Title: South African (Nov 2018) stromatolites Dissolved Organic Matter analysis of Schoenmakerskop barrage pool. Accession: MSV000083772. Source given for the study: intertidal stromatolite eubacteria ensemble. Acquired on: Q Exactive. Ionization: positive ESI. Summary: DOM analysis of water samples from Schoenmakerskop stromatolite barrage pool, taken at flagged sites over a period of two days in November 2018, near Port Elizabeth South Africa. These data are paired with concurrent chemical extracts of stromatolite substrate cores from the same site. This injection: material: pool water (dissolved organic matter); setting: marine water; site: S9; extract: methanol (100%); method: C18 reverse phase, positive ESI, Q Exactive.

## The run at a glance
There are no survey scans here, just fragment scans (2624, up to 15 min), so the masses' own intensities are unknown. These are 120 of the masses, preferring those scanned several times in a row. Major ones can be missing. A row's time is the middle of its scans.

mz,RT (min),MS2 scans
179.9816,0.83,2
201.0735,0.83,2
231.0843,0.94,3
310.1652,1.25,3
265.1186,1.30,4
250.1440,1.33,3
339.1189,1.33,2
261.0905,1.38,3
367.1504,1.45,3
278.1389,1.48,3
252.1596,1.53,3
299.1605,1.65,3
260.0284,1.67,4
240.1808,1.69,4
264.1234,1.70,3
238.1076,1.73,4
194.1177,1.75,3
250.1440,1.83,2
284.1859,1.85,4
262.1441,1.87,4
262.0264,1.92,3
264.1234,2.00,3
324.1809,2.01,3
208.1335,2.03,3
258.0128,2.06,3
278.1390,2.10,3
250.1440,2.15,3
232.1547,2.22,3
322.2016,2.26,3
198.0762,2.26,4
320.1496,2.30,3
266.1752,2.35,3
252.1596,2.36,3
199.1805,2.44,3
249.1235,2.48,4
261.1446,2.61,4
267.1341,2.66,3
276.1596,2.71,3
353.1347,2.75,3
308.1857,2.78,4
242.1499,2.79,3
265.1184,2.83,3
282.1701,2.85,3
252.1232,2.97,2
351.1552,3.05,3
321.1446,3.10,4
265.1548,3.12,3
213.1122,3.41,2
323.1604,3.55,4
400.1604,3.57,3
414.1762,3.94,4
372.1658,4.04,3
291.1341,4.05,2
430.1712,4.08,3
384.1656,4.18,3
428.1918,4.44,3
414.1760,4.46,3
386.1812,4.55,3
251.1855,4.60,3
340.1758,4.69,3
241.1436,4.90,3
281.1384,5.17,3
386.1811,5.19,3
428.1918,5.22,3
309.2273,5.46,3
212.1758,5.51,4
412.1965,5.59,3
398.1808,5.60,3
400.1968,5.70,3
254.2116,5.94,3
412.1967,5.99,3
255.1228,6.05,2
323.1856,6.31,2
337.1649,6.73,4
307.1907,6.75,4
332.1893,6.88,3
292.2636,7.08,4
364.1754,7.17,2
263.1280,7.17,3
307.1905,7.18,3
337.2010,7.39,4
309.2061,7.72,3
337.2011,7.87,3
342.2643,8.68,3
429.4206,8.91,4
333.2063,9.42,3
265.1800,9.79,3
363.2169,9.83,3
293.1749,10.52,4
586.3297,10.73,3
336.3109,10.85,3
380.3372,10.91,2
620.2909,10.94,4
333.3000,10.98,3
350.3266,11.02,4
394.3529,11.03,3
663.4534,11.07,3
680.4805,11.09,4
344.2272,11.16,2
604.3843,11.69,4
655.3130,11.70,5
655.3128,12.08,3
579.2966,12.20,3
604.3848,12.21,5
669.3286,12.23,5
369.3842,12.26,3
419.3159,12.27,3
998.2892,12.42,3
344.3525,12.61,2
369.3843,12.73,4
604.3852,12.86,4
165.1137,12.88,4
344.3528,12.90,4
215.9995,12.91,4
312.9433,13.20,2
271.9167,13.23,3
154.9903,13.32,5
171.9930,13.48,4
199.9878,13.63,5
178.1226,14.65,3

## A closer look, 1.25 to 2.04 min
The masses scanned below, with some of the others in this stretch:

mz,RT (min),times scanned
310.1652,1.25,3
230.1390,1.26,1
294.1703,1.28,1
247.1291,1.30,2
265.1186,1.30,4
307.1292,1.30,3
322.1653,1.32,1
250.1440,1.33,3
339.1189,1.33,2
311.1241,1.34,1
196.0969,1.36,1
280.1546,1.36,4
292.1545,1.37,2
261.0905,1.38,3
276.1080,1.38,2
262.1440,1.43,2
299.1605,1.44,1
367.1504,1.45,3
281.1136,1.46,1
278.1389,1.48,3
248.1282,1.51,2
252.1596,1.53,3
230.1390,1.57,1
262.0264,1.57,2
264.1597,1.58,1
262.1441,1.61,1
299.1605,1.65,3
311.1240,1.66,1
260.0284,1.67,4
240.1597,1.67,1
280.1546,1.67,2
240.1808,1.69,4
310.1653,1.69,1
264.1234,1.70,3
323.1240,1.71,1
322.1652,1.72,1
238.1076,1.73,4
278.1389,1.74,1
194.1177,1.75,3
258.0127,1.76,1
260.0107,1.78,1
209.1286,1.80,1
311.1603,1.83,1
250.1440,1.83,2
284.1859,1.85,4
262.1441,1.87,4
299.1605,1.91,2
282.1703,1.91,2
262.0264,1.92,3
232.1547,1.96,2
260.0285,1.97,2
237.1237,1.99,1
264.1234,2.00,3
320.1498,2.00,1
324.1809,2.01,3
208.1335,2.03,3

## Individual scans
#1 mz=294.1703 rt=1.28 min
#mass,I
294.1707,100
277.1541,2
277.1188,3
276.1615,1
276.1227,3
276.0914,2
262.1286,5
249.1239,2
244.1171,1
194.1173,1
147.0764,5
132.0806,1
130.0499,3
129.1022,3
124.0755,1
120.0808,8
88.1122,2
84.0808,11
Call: Best ion formula, uncertain: C16H24NO4+.
Peaks: 84.0808: C5H10N+; 88.1122: C5H14N+; 120.0808: C8H10N+ loss of C8H14O4; 124.0755: C7H10NO+ loss of C9H14O3; 130.0499: C5H8NO3+ loss of C11H16O; 132.0806: C9H10N+ loss of C7H14O4; 194.1173: C11H16NO2+ loss of C5H8O2; 294.1707: C16H24NO4+ (precursor)

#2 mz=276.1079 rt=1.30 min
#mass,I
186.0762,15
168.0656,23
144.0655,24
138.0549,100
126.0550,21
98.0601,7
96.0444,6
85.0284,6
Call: The ion is C11H18NO7+. Class: Organooxygen compounds.
Peaks: 85.0284: C4H5O2+ loss of C7H13NO5; 96.0444: C5H6NO+ loss of C6H12O6; 98.0601: C5H8NO+ loss of C6H10O6; 126.0550: C6H8NO2+ loss of C5H10O5; 138.0549: C7H8NO2+ loss of C4H10O5; 144.0655: C6H10NO3+ loss of C5H8O4; 168.0656: C8H10NO3+ loss of C3H8O4; 186.0762: C8H12NO4+ loss of C3H6O3

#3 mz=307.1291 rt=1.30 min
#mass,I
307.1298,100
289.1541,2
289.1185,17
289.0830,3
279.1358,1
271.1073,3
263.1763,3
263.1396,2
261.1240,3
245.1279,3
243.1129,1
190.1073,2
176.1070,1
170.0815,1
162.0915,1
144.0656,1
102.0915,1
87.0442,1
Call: The ion is C15H19N2O5+. Possibly formed in the source.
Peaks: 87.0442: C4H7O2+; 102.0915: C5H12NO+; 144.0656: C6H10NO3+ loss of C9H9NO2; 162.0915: C10H12NO+ loss of C5H7NO4; 170.0815: C8H12NO3+ loss of C7H7NO2; 176.1070: C11H14NO+ loss of C4H5NO4; 243.1129: C14H15N2O2+ loss of CH2O2 + H2O; 245.1279: C14H17N2O2+ loss of CH2O3; 261.1240: C14H17N2O3+ loss of CH2O2; 263.1396: C14H19N2O3+ loss of CO2; 271.1073: C15H15N2O3+ loss of 2 H2O; 289.1185: C15H17N2O4+ loss of H2O; 307.1298: C15H19N2O5+ (precursor)

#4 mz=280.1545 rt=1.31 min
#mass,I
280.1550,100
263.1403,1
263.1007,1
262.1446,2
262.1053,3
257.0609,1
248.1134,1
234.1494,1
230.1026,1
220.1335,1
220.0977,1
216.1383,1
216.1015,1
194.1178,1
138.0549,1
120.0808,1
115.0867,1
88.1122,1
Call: The ion is C15H22NO4+.
Peaks: 88.1122: C5H14N+ loss of C10H8O4; 120.0808: C8H10N+ loss of C7H12O4; 138.0549: C7H8NO2+ loss of C8H14O2; 194.1178: C11H16NO2+ loss of C4H6O2; 216.1015: C13H14NO2+; 216.1383: C14H18NO+ loss of CH2O2 + H2O; 220.0977: C12H14NO3+ loss of C3H8O; 220.1335: C13H18NO2+ loss of C2H4O2; 234.1494: C14H20NO2+ loss of CH2O2; 262.1446: C15H20NO3+ loss of H2O; 280.1550: C15H22NO4+ (precursor)

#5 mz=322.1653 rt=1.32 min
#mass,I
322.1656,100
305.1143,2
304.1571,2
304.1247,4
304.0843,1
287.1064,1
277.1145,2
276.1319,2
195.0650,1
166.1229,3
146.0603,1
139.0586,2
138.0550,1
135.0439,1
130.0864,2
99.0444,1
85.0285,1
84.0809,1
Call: Small ions: 166.1229 C10H16NO+, 138.0550 C7H8NO2+, 130.0864 C6H12NO2+, 99.0444 C5H7O2+, 85.0285 C4H5O2+, 84.0809 C5H10N+. Possible markers: 84.0809 (lysine or pipecolate immonium).

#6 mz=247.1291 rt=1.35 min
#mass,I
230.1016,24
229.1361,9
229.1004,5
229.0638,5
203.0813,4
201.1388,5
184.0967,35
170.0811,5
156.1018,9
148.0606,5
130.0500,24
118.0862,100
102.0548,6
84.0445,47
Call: [M+H]+ of C10H18N2O5; best candidate, uncertain: gamma-glutamylvaline, CC(C)C(NC(=O)CCC(N)C(=O)O)C(=O)O. Class: Carboxylic acids and derivatives.
Peaks: 84.0445: C4H6NO+ loss of C6H13NO4; 102.0548: C4H8NO2+ loss of C6H11NO3; 118.0862: C5H12NO2+ loss of C5H7NO3; 130.0500: C5H8NO3+ loss of C5H11NO2; 148.0606: C5H10NO4+ loss of C5H9NO; 156.1018: C8H14NO2+ loss of C2H5NO3; 170.0811: C8H12NO3+ loss of C2H7NO2; 184.0967: C9H14NO3+ loss of CH5NO2; 230.1016: C10H16NO5+ loss of NH3
Candidates for C10H18N2O5 [M+H]+, with the chance of each: 0.69 gamma-glutamylvaline, CC(C)C(NC(=O)CCC(N)C(=O)O)C(=O)O; 0.08 2-amino-5-[[(1S)-1-carboxybutyl]amino]-5-oxopentanoic acid, CCCC(NC(=O)CCC(N)C(=O)O)C(=O)O; 0.23 none of these

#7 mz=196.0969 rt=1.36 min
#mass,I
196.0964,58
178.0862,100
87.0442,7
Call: The ion is C10H14NO3+.
Peaks: 87.0442: C4H7O2+ loss of C6H7NO; 178.0862: C10H12NO2+ loss of H2O; 196.0964: C10H14NO3+ (precursor)

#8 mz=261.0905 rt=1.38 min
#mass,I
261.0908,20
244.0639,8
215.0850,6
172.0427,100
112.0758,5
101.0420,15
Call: The ion is C10H17N2O4S+. Class: Carboxylic acids and derivatives.
Peaks: 101.0420: C5H9S+ loss of C5H8N2O4; 112.0758: C6H10NO+ loss of C4H7NO3S; 172.0427: C7H10NO2S+ loss of C3H7NO2; 215.0850: C9H15N2O2S+ loss of CH2O2; 244.0639: C10H14NO4S+ loss of NH3; 261.0908: C10H17N2O4S+ (precursor)

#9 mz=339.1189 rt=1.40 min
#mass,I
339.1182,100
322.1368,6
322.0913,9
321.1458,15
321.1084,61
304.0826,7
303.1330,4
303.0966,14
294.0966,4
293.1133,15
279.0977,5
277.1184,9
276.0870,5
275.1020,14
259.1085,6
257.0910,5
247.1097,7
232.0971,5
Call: Likely formula C15H18N2O7 ([M+H]+, ion C15H19N2O7+).
Peaks: 232.0971: C13H14NO3+ loss of C2H5NO4; 259.1085: C14H15N2O3+ loss of CH4O4; 275.1020: C14H15N2O4+ loss of CH2O2 + H2O; 276.0870: C14H14NO5+ loss of CH5NO2; 277.1184: C14H17N2O4+ loss of CH2O3; 279.0977: C13H15N2O5+ loss of C2H4O2; 293.1133: C14H17N2O5+ loss of CH2O2; 294.0966: C14H16NO6+ loss of CH3NO; 303.0966: C15H15N2O5+ loss of 2 H2O; 304.0826: C15H14NO6+ loss of H2O + NH3; 321.1084: C15H17N2O6+ loss of H2O; 322.0913: C15H16NO7+ loss of NH3; 339.1182: C15H19N2O7+ (precursor)

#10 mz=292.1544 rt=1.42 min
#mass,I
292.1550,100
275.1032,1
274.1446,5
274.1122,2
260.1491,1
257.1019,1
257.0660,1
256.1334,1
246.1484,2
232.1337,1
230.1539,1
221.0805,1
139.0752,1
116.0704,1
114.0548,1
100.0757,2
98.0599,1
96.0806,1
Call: The ion is C16H22NO4+.
Peaks: 96.0806: C6H10N+ loss of C10H12O4; 98.0599: C5H8NO+ loss of C11H14O3; 100.0757: C5H10NO+ loss of C11H12O3; 114.0548: C5H8NO2+ loss of C11H14O2; 116.0704: C5H10NO2+ loss of C11H12O2; 139.0752: C8H11O2+ loss of C8H11NO2; 221.0805: C12H13O4+ loss of C4H9N; 230.1539: C15H20NO+ loss of CH2O3; 232.1337: C14H18NO2+ loss of C2H4O2; 246.1484: C15H20NO2+ loss of CH2O2; 256.1334: C16H18NO2+ loss of 2 H2O; 274.1446: C16H20NO3+ loss of H2O; 292.1550: C16H22NO4+ (precursor)
Candidates for C16H21NO4 [M+H]+, with the chance of each: 0.19 O=C1CC2CC3C(=O)C4(O)N5CCCC13C4(C2)C(O)CC5; 0.05 O=C1C=C2C(O)(CCCN3CCC4=CCC(O)CC423)CO1; 0.04 CC1(O)CC(=O)C23CCC4N5CCC(O5)C42C(=O)CC3C1; 0.72 none of these

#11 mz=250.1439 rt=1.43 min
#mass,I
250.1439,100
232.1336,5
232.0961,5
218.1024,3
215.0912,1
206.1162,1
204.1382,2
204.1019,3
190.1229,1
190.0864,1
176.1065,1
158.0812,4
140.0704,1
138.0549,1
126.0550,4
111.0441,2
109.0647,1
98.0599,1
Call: The ion is C14H20NO3+.
Peaks: 98.0599: C5H8NO+ loss of C9H12O2; 109.0647: C7H9O+ loss of C7H11NO2; 111.0441: C6H7O2+ loss of C8H13NO; 126.0550: C6H8NO2+ loss of C8H12O; 138.0549: C7H8NO2+ loss of C7H12O; 140.0704: C7H10NO2+ loss of C7H10O; 158.0812: C7H12NO3+ loss of C7H8; 176.1065: C11H14NO+ loss of C3H6O2; 190.0864: C11H12NO2+ loss of C3H8O; 190.1229: C12H16NO+ loss of C2H4O2; 204.1019: C12H14NO2+ loss of C2H6O; 204.1382: C13H18NO+ loss of CH2O2; 232.1336: C14H18NO2+ loss of H2O; 250.1439: C14H20NO3+ (precursor)

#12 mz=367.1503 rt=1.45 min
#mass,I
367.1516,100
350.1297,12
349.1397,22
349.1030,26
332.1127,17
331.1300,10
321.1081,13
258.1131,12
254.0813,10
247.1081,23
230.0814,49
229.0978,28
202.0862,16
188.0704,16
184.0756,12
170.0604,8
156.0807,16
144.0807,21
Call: [M+H]+ of C17H22N2O7; best candidate, uncertain: Tryptophan 2-C-mannoside, NC(Cc1c(C2OC(CO)C(O)C(O)C2O)[nH]c2ccccc12)C(=O)O.
Peaks: 144.0807: C10H10N+; 156.0807: C11H10N+; 170.0604: C11H8NO+ loss of C6H15NO6; 184.0756: C12H10NO+ loss of C5H13NO6; 188.0704: C11H10NO2+ loss of C6H13NO5; 202.0862: C12H12NO2+ loss of C5H11NO5; 229.0978: C13H13N2O2+ loss of C4H10O5; 230.0814: C13H12NO3+ loss of C4H11NO4; 247.1081: C13H15N2O3+ loss of C4H8O4; 254.0813: C15H12NO3+; 258.1131: C15H16NO3+ loss of C2H7NO4; 321.1081: C15H17N2O6+ loss of C2H6O; 332.1127: C17H18NO6+ loss of H2O + NH3; 349.1397: C17H21N2O6+ loss of H2O; 367.1516: C17H23N2O7+ (precursor)
Candidates for C17H22N2O7 [M+H]+, with the chance of each: 0.59 Tryptophan 2-C-mannoside, NC(Cc1c(C2OC(CO)C(O)C(O)C2O)[nH]c2ccccc12)C(=O)O; 0.10 O=C(O)C1Cc2c([nH]c3ccccc23)C(C(O)C(O)C(O)C(O)CO)N1; 0.06 1-beta-D-Glucopyranosyl-L-tryptophan, NC(Cc1cn(C2OC(CO)C(O)C(O)C2O)c2ccccc12)C(=O)O; 0.25 none of these

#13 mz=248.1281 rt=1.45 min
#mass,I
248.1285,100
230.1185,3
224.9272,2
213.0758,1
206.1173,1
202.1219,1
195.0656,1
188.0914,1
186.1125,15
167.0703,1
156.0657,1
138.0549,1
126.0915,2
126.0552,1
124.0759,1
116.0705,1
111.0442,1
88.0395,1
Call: The ion is C14H18NO3+.

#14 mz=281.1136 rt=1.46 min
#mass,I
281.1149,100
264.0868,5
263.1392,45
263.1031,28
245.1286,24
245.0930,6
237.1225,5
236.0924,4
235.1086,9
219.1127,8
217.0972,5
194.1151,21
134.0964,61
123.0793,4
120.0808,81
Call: Likely formula C13H16N2O5 ([M+H]+, ion C13H17N2O5+).
Peaks: 120.0808: C8H10N+ loss of C5H7NO5; 134.0964: C9H12N+ loss of C4H5NO5; 217.0972: C12H13N2O2+ loss of CH2O2 + H2O; 219.1127: C12H15N2O2+ loss of CH2O3; 235.1086: C12H15N2O3+ loss of CH2O2; 236.0924: C12H14NO4+ loss of CH3NO; 237.1225: C12H17N2O3+ loss of CO2; 263.1031: C13H15N2O4+ loss of H2O; 264.0868: C13H14NO5+ loss of NH3; 281.1149: C13H17N2O5+ (precursor)

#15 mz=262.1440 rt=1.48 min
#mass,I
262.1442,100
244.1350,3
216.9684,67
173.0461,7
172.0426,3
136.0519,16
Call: The ion is C15H20NO3+. This scan alone may not settle the call.

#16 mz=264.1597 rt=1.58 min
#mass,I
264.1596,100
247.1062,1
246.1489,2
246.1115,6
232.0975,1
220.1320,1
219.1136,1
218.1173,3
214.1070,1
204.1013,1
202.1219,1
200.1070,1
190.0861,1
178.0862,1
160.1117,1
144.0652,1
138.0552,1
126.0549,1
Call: The ion is C15H22NO3+.
Peaks: 126.0549: C6H8NO2+ loss of C9H14O; 138.0552: C7H8NO2+ loss of C8H14O; 144.0652: C6H10NO3+ loss of C9H12; 160.1117: C11H14N+ loss of C4H8O3; 178.0862: C10H12NO2+ loss of C5H10O; 190.0861: C11H12NO2+ loss of C4H10O; 200.1070: C13H14NO+; 202.1219: C13H16NO+ loss of C2H6O2; 204.1013: C12H14NO2+ loss of C3H8O; 218.1173: C13H16NO2+ loss of C2H6O; 246.1489: C15H20NO2+ loss of H2O; 264.1596: C15H22NO3+ (precursor)

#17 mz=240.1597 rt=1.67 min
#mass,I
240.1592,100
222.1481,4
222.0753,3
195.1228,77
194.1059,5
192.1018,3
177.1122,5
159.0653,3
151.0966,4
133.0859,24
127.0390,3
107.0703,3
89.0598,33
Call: Best ion formula, uncertain: C13H22NO3+. The call may need more than this one scan.

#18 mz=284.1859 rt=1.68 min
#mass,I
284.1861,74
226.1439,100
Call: The ion is C15H26NO4+.
Peaks: 226.1439: C12H20NO3+ loss of C3H6O; 284.1861: C15H26NO4+ (precursor)

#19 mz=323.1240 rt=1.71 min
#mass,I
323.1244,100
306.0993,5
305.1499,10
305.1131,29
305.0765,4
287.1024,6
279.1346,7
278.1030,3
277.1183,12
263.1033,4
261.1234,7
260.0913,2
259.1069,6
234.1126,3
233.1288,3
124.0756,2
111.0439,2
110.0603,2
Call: The ion is C15H19N2O6+.
Peaks: 110.0603: C6H8NO+; 111.0439: C6H7O2+; 124.0756: C7H10NO+ loss of C8H9NO5; 233.1288: C13H17N2O2+ loss of C2H2O4; 234.1126: C13H16NO3+ loss of C2H3NO3; 259.1069: C14H15N2O3+ loss of CH2O2 + H2O; 260.0913: C14H14NO4+ loss of CH5NO2; 261.1234: C14H17N2O3+ loss of CH2O3; 263.1033: C13H15N2O4+ loss of C2H4O2; 277.1183: C14H17N2O4+ loss of CH2O2; 278.1030: C14H16NO5+ loss of CH3NO; 279.1346: C14H19N2O4+ loss of CO2; 287.1024: C15H15N2O4+ loss of 2 H2O; 305.1131: C15H17N2O5+ loss of H2O; 323.1244: C15H19N2O6+ (precursor)

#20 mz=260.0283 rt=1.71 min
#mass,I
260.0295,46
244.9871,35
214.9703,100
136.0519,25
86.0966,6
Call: Best ion formula, uncertain: C10H15BrNO2+.
Peaks: 86.0966: C5H12N+ loss of C5H3BrO2; 136.0519: C8H8O2+•; 214.9703: C8H8BrO2+ loss of C2H7N; 260.0295: C10H15BrNO2+ (precursor)

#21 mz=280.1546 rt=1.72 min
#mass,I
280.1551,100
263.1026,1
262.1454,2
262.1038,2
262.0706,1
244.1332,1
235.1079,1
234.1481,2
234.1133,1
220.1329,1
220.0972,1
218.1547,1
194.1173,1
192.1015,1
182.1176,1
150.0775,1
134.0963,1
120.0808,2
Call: The ion is C15H22NO4+.
Peaks: 120.0808: C8H10N+ loss of C7H12O4; 134.0963: C9H12N+ loss of C6H10O4; 182.1176: C10H16NO2+ loss of C5H6O2; 192.1015: C11H14NO2+ loss of C4H8O2; 194.1173: C11H16NO2+ loss of C4H6O2; 218.1547: C14H20NO+ loss of CH2O3; 220.0972: C12H14NO3+ loss of C3H8O; 220.1329: C13H18NO2+ loss of C2H4O2; 234.1133: C13H16NO3+ loss of C2H6O; 234.1481: C14H20NO2+ loss of CH2O2; 244.1332: C15H18NO2+ loss of 2 H2O; 280.1551: C15H22NO4+ (precursor)

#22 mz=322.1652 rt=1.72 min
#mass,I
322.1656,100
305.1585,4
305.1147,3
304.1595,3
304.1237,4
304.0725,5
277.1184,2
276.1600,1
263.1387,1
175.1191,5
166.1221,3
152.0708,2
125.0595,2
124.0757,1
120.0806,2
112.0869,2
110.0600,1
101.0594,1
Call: Best ion formula, uncertain: C17H24NO5+.

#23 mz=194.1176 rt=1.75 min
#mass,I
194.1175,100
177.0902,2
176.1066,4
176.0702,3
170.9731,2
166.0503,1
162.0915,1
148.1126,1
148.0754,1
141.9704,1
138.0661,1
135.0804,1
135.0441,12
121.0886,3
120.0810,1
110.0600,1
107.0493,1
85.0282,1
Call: The ion is C11H16NO2+.
Peaks: 85.0282: C4H5O2+ loss of C7H11N; 107.0493: C7H7O+ loss of C4H9NO; 110.0600: C6H8NO+ loss of C5H8O; 120.0810: C8H10N+ loss of C3H6O2; 121.0886: C8H11N+•; 135.0441: C8H7O2+ loss of C3H9N; 135.0804: C9H11O+ loss of C2H5NO; 148.0754: C9H10NO+ loss of C2H6O; 148.1126: C10H14N+ loss of CH2O2; 162.0915: C10H12NO+ loss of CH4O; 176.1066: C11H14NO+ loss of H2O; 177.0902: C11H13O2+ loss of NH3; 194.1175: C11H16NO2+ (precursor)

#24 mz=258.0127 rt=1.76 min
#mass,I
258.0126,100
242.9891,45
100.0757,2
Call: Formula candidates: C10H13BrNO2+, score 0.48.

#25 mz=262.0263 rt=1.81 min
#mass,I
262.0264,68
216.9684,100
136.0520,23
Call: Mass differences fit C2H7N to 216.9684. Formula candidates: C13H9ClNO3+, score 0.52. Top candidate: [M+H]+ of C13H8ClNO3.

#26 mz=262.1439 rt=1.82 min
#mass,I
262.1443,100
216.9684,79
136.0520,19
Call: Best ion formula, uncertain: C15H20NO3+. This scan alone may not settle the call.

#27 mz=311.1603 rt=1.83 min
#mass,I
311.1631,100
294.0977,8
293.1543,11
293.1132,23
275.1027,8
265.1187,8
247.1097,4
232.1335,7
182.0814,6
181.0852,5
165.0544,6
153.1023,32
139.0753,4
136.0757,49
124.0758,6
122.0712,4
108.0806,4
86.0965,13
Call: Mass differences fit C2H6O to 265.1187. Small ions: 153.1023 C8H13N2O+, 136.0757 C8H10NO+, 124.0758 C7H10NO+, 122.0712 C6H8N3+, 108.0806 C7H10N+, 86.0965 C5H12N+. Possible markers: 136.0757 (tyrosine immonium), 86.0965 (leucine or isoleucine immonium).

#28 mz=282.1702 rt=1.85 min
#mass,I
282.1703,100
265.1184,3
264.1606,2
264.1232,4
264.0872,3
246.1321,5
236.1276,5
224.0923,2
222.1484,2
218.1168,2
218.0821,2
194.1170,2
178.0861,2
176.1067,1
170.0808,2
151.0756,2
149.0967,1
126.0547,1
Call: Likely formula C15H23NO4 ([M+H]+, ion C15H24NO4+).
Peaks: 126.0547: C6H8NO2+ loss of C9H16O2; 149.0967: C10H13O+ loss of C5H11NO3; 151.0756: C9H11O2+ loss of C6H13NO2; 170.0808: C8H12NO3+ loss of C7H12O; 176.1067: C11H14NO+ loss of C4H10O3; 178.0861: C10H12NO2+ loss of C5H12O2; 194.1170: C11H16NO2+ loss of C4H8O2; 218.1168: C13H16NO2+; 222.1484: C13H20NO2+ loss of C2H4O2; 224.0923: C11H14NO4+ loss of C4H10; 236.1276: C13H18NO3+ loss of C2H6O; 282.1703: C15H24NO4+ (precursor)

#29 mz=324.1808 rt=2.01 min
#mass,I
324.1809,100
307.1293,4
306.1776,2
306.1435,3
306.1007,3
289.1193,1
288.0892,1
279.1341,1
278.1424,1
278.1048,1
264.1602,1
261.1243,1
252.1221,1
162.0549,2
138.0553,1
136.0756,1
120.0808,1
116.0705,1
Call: Best ion formula, uncertain: C17H26NO5+. This scan alone may not settle the call.

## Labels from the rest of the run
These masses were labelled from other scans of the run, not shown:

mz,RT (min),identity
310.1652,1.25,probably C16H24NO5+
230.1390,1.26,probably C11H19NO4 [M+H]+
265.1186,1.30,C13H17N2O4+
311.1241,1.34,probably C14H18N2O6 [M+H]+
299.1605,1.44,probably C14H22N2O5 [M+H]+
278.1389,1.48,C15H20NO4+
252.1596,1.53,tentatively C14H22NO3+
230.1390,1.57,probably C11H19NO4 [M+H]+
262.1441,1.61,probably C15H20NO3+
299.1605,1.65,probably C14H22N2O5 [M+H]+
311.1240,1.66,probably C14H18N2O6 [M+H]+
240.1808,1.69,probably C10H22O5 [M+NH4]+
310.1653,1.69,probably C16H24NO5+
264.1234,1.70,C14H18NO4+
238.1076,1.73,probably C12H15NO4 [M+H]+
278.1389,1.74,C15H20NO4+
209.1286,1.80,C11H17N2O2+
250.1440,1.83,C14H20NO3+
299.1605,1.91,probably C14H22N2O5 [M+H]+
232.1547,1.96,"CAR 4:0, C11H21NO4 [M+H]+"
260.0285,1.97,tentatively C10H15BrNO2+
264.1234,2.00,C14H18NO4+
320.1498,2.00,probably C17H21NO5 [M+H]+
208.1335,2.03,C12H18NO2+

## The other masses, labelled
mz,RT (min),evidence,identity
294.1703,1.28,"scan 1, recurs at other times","tentatively C16H24NO4+ (perhaps background, or a peak's tail)"
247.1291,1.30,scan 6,"tentatively gamma-glutamylvaline, C10H18N2O5 [M+H]+"
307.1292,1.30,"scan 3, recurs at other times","C15H19N2O5+ (perhaps background, or a peak's tail)"
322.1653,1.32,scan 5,unlabelled
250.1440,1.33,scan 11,C14H20NO3+
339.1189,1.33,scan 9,probably C15H18N2O7 [M+H]+
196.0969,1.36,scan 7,C10H14NO3+
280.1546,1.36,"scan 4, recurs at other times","C15H22NO4+ (perhaps background, or a peak's tail)"
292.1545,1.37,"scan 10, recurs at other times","C16H22NO4+ (perhaps background, or a peak's tail)"
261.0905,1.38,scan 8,C10H17N2O4S+
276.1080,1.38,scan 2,C11H18NO7+
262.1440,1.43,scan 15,probably C15H20NO3+
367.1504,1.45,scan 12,"tentatively Tryptophan 2-C-mannoside, C17H22N2O7 [M+H]+"
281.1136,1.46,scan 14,probably C13H16N2O5 [M+H]+
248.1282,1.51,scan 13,probably C14H18NO3+
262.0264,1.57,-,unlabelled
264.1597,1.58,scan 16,C15H22NO3+
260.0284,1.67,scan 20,tentatively C10H15BrNO2+
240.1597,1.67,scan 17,tentatively C13H22NO3+
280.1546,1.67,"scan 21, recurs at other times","C15H22NO4+ (perhaps background, or a peak's tail)"
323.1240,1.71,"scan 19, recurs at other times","C15H19N2O6+ (perhaps background, or a peak's tail)"
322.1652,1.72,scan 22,tentatively C17H24NO5+
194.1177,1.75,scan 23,C11H16NO2+
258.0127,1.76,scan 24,unlabelled
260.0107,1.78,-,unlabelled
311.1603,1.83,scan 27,unlabelled
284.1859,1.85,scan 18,C15H26NO4+
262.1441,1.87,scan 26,tentatively C15H20NO3+
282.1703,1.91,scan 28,probably C15H23NO4 [M+H]+
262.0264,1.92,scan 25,unlabelled
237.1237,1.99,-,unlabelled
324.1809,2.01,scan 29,tentatively C17H26NO5+